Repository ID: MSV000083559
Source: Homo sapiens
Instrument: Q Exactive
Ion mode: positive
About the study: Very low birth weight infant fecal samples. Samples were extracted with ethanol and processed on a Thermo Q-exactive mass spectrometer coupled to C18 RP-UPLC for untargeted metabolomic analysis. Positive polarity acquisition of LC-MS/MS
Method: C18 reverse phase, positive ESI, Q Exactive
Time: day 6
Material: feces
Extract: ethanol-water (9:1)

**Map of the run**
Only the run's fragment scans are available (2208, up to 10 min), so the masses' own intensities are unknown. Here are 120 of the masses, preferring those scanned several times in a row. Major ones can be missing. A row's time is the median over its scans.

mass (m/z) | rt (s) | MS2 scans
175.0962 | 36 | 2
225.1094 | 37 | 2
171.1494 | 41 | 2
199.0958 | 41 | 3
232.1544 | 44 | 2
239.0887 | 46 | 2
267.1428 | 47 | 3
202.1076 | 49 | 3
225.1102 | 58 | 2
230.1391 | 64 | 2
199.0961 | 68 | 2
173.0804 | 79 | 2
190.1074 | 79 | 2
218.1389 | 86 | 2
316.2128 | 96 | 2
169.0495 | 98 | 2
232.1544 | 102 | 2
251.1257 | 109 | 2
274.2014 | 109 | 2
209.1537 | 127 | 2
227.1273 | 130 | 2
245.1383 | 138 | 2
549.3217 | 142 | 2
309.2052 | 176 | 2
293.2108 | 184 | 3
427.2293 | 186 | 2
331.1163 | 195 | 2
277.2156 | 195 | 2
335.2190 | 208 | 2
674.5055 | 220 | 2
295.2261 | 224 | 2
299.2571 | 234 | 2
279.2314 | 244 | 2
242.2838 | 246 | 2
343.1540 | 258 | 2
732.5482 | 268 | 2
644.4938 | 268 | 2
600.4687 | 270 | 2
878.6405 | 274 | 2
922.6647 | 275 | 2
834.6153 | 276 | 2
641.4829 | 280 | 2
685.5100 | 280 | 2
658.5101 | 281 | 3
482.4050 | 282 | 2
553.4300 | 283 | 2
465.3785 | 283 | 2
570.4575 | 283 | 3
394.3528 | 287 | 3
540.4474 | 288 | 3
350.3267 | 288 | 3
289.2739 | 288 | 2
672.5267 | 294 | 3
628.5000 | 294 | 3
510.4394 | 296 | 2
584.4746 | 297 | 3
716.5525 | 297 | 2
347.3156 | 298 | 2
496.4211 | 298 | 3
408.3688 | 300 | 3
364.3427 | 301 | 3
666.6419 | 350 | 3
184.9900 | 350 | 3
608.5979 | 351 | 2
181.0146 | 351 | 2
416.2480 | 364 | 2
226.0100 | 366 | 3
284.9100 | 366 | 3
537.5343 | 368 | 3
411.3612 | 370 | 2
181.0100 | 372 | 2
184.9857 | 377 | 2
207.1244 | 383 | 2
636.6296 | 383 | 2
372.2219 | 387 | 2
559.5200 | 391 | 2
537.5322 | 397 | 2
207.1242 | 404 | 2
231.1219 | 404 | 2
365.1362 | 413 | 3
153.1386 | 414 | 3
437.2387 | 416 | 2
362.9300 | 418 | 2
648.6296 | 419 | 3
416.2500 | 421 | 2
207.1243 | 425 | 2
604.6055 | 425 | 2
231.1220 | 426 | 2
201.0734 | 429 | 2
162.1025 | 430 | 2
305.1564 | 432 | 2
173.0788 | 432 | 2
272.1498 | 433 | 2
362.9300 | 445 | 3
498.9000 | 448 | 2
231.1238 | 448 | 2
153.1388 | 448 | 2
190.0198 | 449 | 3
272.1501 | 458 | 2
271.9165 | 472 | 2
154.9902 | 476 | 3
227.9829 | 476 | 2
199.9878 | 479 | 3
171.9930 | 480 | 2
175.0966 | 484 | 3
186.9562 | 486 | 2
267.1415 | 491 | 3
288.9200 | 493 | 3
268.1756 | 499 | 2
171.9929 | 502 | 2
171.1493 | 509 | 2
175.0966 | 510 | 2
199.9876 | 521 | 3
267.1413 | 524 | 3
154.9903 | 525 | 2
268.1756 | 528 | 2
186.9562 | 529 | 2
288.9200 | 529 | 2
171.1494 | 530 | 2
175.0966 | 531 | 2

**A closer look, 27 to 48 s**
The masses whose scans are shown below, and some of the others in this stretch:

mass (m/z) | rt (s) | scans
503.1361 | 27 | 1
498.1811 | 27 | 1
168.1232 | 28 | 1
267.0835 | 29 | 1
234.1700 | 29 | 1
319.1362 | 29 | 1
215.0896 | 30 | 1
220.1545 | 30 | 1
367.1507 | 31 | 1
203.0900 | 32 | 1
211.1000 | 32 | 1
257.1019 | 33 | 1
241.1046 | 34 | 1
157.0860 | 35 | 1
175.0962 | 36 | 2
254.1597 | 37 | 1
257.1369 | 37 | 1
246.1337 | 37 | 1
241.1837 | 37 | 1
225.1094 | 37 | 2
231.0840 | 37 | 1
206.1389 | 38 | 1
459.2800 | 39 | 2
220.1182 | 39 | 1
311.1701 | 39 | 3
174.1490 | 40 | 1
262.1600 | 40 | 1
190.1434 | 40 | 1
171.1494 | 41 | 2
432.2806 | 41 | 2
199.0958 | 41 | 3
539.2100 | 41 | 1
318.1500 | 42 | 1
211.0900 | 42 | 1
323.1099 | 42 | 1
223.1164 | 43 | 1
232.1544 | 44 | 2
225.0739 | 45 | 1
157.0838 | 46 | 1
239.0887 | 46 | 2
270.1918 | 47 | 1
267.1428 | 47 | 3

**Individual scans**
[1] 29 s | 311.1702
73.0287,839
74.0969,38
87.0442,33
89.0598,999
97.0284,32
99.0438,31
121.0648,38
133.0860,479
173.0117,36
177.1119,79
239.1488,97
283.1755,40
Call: [M+H]+ of C13H26O8; a weak lead is O=COCCOCCOCCOCCOCCOCCO or something close to it. Estimated probability 0.52. Class: Carboxylic acids and derivatives.
Structure candidates for C13H26O8 [M+H]+, most likely first:
O=COCCOCCOCCOCCOCCOCCO: 0.41
O=C(O)CCOCCOCCOCCOCCOCCO: 0.03
not listed: 0.56
Peak formulas, by exact mass:
m/z 239.1488 C10H23O6+ loss of C3H4O2
m/z 177.1119 C8H17O4+
m/z 89.0598 C4H9O2+
m/z 73.0287 C3H5O2+

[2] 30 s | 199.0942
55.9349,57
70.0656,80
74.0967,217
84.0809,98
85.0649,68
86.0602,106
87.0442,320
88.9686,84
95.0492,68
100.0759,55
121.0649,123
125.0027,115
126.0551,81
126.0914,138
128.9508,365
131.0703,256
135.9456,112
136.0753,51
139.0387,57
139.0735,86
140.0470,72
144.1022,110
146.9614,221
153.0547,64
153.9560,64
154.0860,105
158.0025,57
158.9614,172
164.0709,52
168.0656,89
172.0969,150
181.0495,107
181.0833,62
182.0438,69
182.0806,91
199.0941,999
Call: Losses from the precursor: H2O to 181.0833, C2H4O2 to 139.0735. Fragments with one fitting formula: 87.0442 C4H7O2+, 70.0656 C4H8N+.

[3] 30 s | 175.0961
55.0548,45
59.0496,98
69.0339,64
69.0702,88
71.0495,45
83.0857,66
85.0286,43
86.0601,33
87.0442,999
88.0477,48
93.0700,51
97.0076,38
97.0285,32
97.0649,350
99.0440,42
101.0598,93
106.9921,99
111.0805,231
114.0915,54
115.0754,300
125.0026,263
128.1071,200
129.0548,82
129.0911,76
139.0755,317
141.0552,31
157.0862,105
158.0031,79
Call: Ion C8H15O4+, likely [M+H]+ of C8H14O4; structure open. Estimated probability 0.81.
Peak formulas, by exact mass:
m/z 157.0862 C8H13O3+ loss of H2O
m/z 139.0755 C8H11O2+ loss of 2 H2O
m/z 129.0911 C7H13O2+ loss of CH2O2
m/z 129.0548 C6H9O3+ loss of C2H6O
m/z 115.0754 C6H11O2+ loss of C2H4O2
m/z 111.0805 C7H11O+ loss of CH2O2 + H2O
m/z 101.0598 C5H9O2+ loss of C3H6O2
m/z 99.0440 C5H7O2+ loss of C3H8O2
m/z 97.0649 C6H9O+ loss of C2H6O3
m/z 93.0700 C7H9+
m/z 87.0442 C4H7O2+ loss of C4H8O2
m/z 85.0286 C4H5O2+ loss of C4H10O2
m/z 83.0857 C6H11+ loss of C2H4O4
m/z 71.0495 C4H7O+
m/z 69.0702 C5H9+
m/z 69.0339 C4H5O+
m/z 59.0496 C3H7O+
m/z 55.0548 C4H7+

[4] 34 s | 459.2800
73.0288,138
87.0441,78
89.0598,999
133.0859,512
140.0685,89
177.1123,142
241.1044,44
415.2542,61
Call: [M+H]+ of C20H42O11, probably decaethylene glycol, OCCOCCOCCOCCOCCOCCOCCOCCOCCOCCO. Estimated probability 0.77. Class: Organooxygen compounds.
Structure candidates for C20H42O11 [M+H]+, most likely first:
decaethylene glycol, OCCOCCOCCOCCOCCOCCOCCOCCOCCOCCO: 0.77
not listed: 0.23
Peak formulas, by exact mass:
m/z 415.2542 C18H39O10+ loss of C2H4O
m/z 177.1123 C8H17O4+ (piece *CCOCCOCCOCCO)
m/z 89.0598 C4H9O2+ (piece *CCOCCO)
m/z 87.0441 C4H7O2+
m/z 73.0288 C3H5O2+

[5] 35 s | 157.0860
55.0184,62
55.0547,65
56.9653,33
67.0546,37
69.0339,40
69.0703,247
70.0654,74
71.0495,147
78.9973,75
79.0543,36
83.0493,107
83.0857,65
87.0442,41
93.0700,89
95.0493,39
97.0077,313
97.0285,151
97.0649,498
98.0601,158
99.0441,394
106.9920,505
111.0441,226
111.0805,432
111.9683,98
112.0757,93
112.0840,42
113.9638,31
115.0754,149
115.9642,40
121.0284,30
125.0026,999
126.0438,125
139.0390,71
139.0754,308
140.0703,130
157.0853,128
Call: Comes out with scan 3, and together they fit one molecule, C8H14O4, as [M+H]+ there and [M+H-H2O]+ here. The ion is then C8H13O3+.
Structure candidates for C8H12O3 [M+H]+, most likely first:
6-(2-oxopropyl)oxan-2-one, CC(=O)CC1CCCC(=O)O1: 0.07
5-butanoyloxolan-2-one, CCCC(=O)C1CCC(=O)O1: 0.05
3-(3-oxobutyl)oxolan-2-one, CC(=O)CCC1CCOC1=O: 0.03
not listed: 0.85
Peak formulas, by exact mass:
m/z 157.0853 C8H13O3+ precursor
m/z 139.0754 C8H11O2+ loss of H2O
m/z 115.0754 C6H11O2+ loss of C2H2O
m/z 111.0805 C7H11O+ loss of CH2O2
m/z 111.0441 C6H7O2+ loss of C2H6O
m/z 99.0441 C5H7O2+ loss of C3H6O
m/z 97.0649 C6H9O+ loss of C2H4O2
m/z 97.0285 C5H5O2+ loss of C3H8O
m/z 93.0700 C7H9+ loss of CH2O2 + H2O
m/z 87.0442 C4H7O2+ loss of C4H6O
m/z 83.0857 C6H11+ loss of C2H2O3
m/z 83.0493 C5H7O+ loss of C3H6O2
m/z 71.0495 C4H7O+ loss of C4H6O2
m/z 69.0703 C5H9+ loss of C3H4O3
m/z 69.0339 C4H5O+ loss of C4H8O2
m/z 55.0547 C4H7+
m/z 55.0184 C3H3O+

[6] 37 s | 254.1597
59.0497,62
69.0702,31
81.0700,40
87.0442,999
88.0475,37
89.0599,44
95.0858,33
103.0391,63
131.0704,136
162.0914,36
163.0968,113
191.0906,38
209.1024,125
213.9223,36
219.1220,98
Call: Ion C10H24NO6+, likely [M+NH4]+ of C10H20O6; structure open. Estimated probability 0.95.
Peak formulas, by exact mass:
m/z 219.1220 C10H19O5+ loss of H2O + NH3
m/z 209.1024 C8H17O6+ loss of C2H7N
m/z 163.0968 C7H15O4+ loss of C3H9NO2
m/z 131.0704 C6H11O3+
m/z 103.0391 C4H7O3+
m/z 89.0599 C4H9O2+
m/z 87.0442 C4H7O2+
m/z 81.0700 C6H9+
m/z 59.0497 C3H7O+

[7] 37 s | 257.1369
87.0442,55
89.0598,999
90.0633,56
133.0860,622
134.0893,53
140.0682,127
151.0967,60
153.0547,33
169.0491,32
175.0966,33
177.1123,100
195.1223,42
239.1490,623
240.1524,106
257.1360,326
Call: Fragments with one fitting formula: 89.0598 C4H9O2+, 87.0442 C4H7O2+.

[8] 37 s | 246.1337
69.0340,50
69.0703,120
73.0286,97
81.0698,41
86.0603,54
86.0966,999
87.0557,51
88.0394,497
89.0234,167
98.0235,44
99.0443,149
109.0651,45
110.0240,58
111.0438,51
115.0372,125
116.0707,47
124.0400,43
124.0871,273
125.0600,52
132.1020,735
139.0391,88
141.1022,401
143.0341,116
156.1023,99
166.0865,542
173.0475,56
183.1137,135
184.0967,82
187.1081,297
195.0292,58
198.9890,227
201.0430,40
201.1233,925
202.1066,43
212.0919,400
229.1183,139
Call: Ion C11H20NO5+, likely [M+H]+ of C11H19NO5; structure open. Estimated probability 0.95. Class: Carboxylic acids and derivatives.
Peak formulas, by exact mass:
m/z 212.0919 C10H14NO4+
m/z 202.1066 C9H16NO4+ loss of C2H4O
m/z 184.0967 C9H14NO3+ loss of C2H6O2
m/z 166.0865 C9H12NO2+
m/z 156.1023 C8H14NO2+ loss of C3H6O3
m/z 143.0341 C6H7O4+
m/z 132.1020 C6H14NO2+
m/z 125.0600 C7H9O2+
m/z 124.0400 C6H6NO2+
m/z 116.0707 C5H10NO2+
m/z 111.0438 C6H7O2+
m/z 110.0240 C5H4NO2+
m/z 109.0651 C7H9O+
m/z 99.0443 C5H7O2+
m/z 98.0235 C4H4NO2+
m/z 89.0234 C3H5O3+
m/z 88.0394 C3H6NO2+
m/z 86.0966 C5H12N+
m/z 86.0603 C4H8NO+
m/z 81.0698 C6H9+
m/z 73.0286 C3H5O2+
m/z 69.0703 C5H9+
m/z 69.0340 C4H5O+

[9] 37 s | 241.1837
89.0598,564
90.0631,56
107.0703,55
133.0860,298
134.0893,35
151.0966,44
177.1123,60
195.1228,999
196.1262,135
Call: [M+NH4]+ of C10H22O5, probably 3,6,9,12-Tetraoxatetradecan-1-ol, CCOCCOCCOCCOCCO. Estimated probability 0.72. Class: Organooxygen compounds. What was isolated is the M+1 isotope of that ion.

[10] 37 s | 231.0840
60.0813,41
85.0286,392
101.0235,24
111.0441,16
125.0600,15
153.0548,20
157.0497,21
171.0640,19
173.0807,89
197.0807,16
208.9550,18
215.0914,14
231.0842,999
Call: Ion C8H16NaO6+, likely [M+Na]+ of C8H16O6; structure open. A better scan would help confirm this. Estimated probability 0.86.
Peak formulas, by exact mass:
m/z 231.0842 C8H16NaO6+ precursor
m/z 173.0807 C8H13O4+
m/z 171.0640 C6H12NaO4+ loss of C2H4O2
m/z 157.0497 C7H9O4+
m/z 153.0548 C8H9O3+
m/z 111.0441 C6H7O2+
m/z 101.0235 C4H5O3+
m/z 85.0286 C4H5O2+

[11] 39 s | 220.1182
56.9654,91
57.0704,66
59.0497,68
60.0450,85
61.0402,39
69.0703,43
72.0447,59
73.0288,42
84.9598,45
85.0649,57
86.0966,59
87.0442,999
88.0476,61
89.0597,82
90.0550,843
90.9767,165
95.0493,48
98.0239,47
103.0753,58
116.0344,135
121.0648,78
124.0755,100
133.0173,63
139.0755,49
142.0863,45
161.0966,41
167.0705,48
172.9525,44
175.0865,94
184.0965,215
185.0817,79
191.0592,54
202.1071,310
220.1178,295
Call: Ion C9H18NO5+, likely [M+H]+ of C9H17NO5; structure open. Estimated probability 0.97.
Structure candidates for C9H17NO5 [M+H]+, most likely first:
pantothenic acid, CC(C)(CO)C(O)C(=O)NCCC(=O)O: 0.48
CC(C)(CO)C(O)C(=O)OCCC(N)=O: 0.03
not listed: 0.49
Peak formulas, by exact mass:
m/z 220.1178 C9H18NO5+ precursor
m/z 202.1071 C9H16NO4+ loss of H2O
m/z 185.0817 C9H13O4+ loss of H2O + NH3
m/z 184.0965 C9H14NO3+ loss of 2 H2O
m/z 167.0705 C9H11O3+ loss of 2 H2O + NH3
m/z 142.0863 C7H12NO2+ loss of C2H6O3
m/z 139.0755 C8H11O2+
m/z 124.0755 C7H10NO+
m/z 121.0648 C8H9O+
m/z 116.0344 C4H6NO3+
m/z 103.0753 C5H11O2+
m/z 98.0239 C4H4NO2+
m/z 95.0493 C6H7O+
m/z 90.0550 C3H8NO2+
m/z 89.0597 C4H9O2+
m/z 87.0442 C4H7O2+
m/z 86.0966 C5H12N+
m/z 85.0649 C5H9O+
m/z 73.0288 C3H5O2+
m/z 72.0447 C3H6NO+
m/z 69.0703 C5H9+
m/z 60.0450 C2H6NO+
m/z 59.0497 C3H7O+
m/z 57.0704 C4H9+

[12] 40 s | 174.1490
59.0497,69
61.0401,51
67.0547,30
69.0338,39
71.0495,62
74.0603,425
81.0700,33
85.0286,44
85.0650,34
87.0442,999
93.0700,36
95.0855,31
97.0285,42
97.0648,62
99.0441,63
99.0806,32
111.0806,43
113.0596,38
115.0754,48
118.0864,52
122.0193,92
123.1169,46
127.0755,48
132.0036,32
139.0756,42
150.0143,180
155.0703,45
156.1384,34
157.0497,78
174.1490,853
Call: [M+H]+ of C9H19NO2; best candidate, uncertain: CC1(C)CC(O)CC(C)(C)N1O. Estimated probability 0.53.
Structure candidates for C9H19NO2 [M+H]+, most likely first:
CC1(C)CC(O)CC(C)(C)N1O: 0.53
3,3,7,7-tetramethyloxazepan-5-ol, CC1(C)CC(O)CC(C)(C)ON1: 0.03
not listed: 0.44
Peak formulas, by exact mass:
m/z 174.1490 C9H20NO2+ precursor
m/z 118.0864 C5H12NO2+ loss of C4H8
m/z 115.0754 C6H11O2+ loss of C3H9N
m/z 111.0806 C7H11O+
m/z 97.0648 C6H9O+
m/z 87.0442 C4H7O2+ loss of C5H13N
m/z 85.0286 C4H5O2+
m/z 74.0603 C3H8NO+
m/z 71.0495 C4H7O+
m/z 59.0497 C3H7O+

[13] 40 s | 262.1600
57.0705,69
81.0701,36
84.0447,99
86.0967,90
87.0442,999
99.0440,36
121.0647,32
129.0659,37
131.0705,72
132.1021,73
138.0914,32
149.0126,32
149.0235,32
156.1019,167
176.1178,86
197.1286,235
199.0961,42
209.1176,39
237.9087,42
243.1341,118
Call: Fragments with one fitting formula: 87.0442 C4H7O2+, 86.0967 C5H12N+, 84.0447 C4H6NO+, 57.0705 C4H9+.

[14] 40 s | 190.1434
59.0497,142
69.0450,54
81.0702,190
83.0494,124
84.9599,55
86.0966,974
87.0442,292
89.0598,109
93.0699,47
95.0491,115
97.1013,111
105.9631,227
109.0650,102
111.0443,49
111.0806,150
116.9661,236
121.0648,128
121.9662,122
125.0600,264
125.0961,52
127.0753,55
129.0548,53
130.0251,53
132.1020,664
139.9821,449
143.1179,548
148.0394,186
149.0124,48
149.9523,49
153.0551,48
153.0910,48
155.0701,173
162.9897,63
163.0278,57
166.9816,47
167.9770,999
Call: Tentative composition C9H20NO3+.

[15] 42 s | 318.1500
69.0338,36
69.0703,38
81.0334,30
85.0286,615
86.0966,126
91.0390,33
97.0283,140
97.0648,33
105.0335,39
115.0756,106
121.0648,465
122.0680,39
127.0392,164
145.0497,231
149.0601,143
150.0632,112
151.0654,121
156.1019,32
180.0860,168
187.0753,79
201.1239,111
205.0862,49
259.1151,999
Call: Fragments with one fitting formula: 86.0966 C5H12N+, 85.0286 C4H5O2+.

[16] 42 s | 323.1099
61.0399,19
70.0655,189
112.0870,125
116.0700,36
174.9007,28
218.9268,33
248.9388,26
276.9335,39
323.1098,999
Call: Fragments with one fitting formula: 116.0700 C5H10NO2+, 70.0655 C4H8N+.

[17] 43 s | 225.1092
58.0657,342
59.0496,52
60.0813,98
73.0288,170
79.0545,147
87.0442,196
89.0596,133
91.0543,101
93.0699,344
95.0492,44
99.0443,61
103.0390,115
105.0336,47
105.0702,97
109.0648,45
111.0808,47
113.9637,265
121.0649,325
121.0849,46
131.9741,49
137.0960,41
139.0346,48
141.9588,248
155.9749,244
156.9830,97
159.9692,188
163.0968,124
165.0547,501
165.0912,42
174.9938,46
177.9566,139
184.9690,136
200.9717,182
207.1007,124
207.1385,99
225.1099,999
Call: Ion C10H18NaO4+, likely [M+Na]+ of C10H18O4; structure open.

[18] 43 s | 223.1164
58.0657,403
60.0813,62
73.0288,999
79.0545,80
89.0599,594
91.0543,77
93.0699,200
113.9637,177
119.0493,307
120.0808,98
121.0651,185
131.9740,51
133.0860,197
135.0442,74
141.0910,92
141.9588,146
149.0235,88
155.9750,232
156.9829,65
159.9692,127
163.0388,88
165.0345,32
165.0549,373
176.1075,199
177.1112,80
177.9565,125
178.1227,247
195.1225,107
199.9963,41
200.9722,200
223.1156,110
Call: [M+H]+ of C9H18O6; best candidate, uncertain: 2-[2-[2-(2-hydroxyethoxy)ethoxy]ethoxy]ethyl formate, O=COCCOCCOCCOCCO. Estimated probability 0.52. Class: Carboxylic acids and derivatives.
Structure candidates for C9H18O6 [M+H]+, most likely first:
2-[2-[2-(2-hydroxyethoxy)ethoxy]ethoxy]ethyl formate, O=COCCOCCOCCOCCO: 0.52
not listed: 0.48
Peak formulas, by exact mass:
m/z 223.1156 C9H19O6+ precursor
m/z 195.1225 C8H19O5+ loss of CO
m/z 141.0910 C8H13O2+
m/z 135.0442 C8H7O2+
m/z 121.0651 C8H9O+
m/z 119.0493 C8H7O+
m/z 93.0699 C7H9+
m/z 91.0543 C7H7+
m/z 89.0599 C4H9O2+
m/z 79.0545 C6H7+
m/z 73.0288 C3H5O2+

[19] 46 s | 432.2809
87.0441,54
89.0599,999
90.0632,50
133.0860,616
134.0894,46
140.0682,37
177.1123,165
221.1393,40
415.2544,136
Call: [M+NH4]+ of C18H38O10, probably Nonaethylene glycol, OCCOCCOCCOCCOCCOCCOCCOCCOCCO. Estimated probability 0.88. Class: Organooxygen compounds.
Structure candidates for C18H38O10 [M+NH4]+, most likely first:
Nonaethylene glycol, OCCOCCOCCOCCOCCOCCOCCOCCOCCO: 0.88
not listed: 0.12
Peak formulas, by exact mass:
m/z 415.2544 C18H39O10+ loss of NH3
m/z 177.1123 C8H17O4+ (piece *CCOCCOCCOCCO)
m/z 89.0599 C4H9O2+ (piece *CCOCCO)
m/z 87.0441 C4H7O2+

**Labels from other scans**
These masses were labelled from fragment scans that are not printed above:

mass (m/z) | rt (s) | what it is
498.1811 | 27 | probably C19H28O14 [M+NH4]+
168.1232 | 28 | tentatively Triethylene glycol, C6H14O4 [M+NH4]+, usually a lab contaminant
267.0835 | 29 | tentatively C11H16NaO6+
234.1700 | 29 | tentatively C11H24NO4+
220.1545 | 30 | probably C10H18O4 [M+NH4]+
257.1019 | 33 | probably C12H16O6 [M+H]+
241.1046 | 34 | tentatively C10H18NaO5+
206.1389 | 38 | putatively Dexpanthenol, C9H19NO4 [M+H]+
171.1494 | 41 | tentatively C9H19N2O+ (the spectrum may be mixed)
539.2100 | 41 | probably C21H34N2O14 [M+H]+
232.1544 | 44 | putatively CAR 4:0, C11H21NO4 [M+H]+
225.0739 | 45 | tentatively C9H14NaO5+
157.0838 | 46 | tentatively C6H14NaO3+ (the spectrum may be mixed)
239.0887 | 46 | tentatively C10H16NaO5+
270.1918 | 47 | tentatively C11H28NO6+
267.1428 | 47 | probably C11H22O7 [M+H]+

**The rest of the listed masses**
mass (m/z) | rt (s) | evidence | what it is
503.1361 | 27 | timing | probably [M+Na]+ of the molecule that gives 498.1811 (C19H28O14)
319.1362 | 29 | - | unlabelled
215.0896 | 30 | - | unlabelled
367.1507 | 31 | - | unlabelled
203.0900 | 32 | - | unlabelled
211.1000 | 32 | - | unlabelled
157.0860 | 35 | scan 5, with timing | probably [M+H-H2O]+ of the molecule that gives 175.0962 (C8H14O4)
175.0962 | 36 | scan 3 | probably C8H14O4 [M+H]+
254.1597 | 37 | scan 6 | probably C10H20O6 [M+NH4]+
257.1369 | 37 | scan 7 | unlabelled
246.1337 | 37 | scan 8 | probably C11H19NO5 [M+H]+
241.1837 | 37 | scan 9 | perhaps an isotope peak of C10H26NO5+
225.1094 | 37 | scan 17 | probably C10H18O4 [M+Na]+
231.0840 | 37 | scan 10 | probably C8H16O6 [M+Na]+
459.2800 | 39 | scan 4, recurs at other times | likely decaethylene glycol, C20H42O11 [M+H]+, usually a lab contaminant (perhaps background, or a peak's tail)
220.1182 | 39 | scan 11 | probably C9H17NO5 [M+H]+
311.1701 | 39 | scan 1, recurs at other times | tentatively O=COCCOCCOCCOCCOCCOCCO or an isomer, C13H26O8 [M+H]+, usually a lab contaminant (perhaps background, or a peak's tail)
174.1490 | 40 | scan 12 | tentatively CC1(C)CC(O)CC(C)(C)N1O, C9H19NO2 [M+H]+
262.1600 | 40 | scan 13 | unlabelled
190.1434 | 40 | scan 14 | tentatively C9H20NO3+
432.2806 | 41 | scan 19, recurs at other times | likely Nonaethylene glycol, C18H38O10 [M+NH4]+, usually a lab contaminant (perhaps background, or a peak's tail)
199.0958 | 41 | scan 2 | unlabelled
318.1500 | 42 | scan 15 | unlabelled
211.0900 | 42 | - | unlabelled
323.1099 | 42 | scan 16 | unlabelled
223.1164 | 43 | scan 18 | tentatively 2-[2-[2-(2-hydroxyethoxy)ethoxy]ethoxy]ethyl formate, C9H18O6 [M+H]+, usually a lab contaminant

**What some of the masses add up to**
- At 27 s, 2 masses probably come from one molecule, C19H28O14: 498.1811 [M+NH4]+ and 503.1361 [M+Na]+.
- At 36 s, 2 masses probably come from one molecule, C8H14O4: 175.0962 [M+H]+ and 157.0860 [M+H-H2O]+.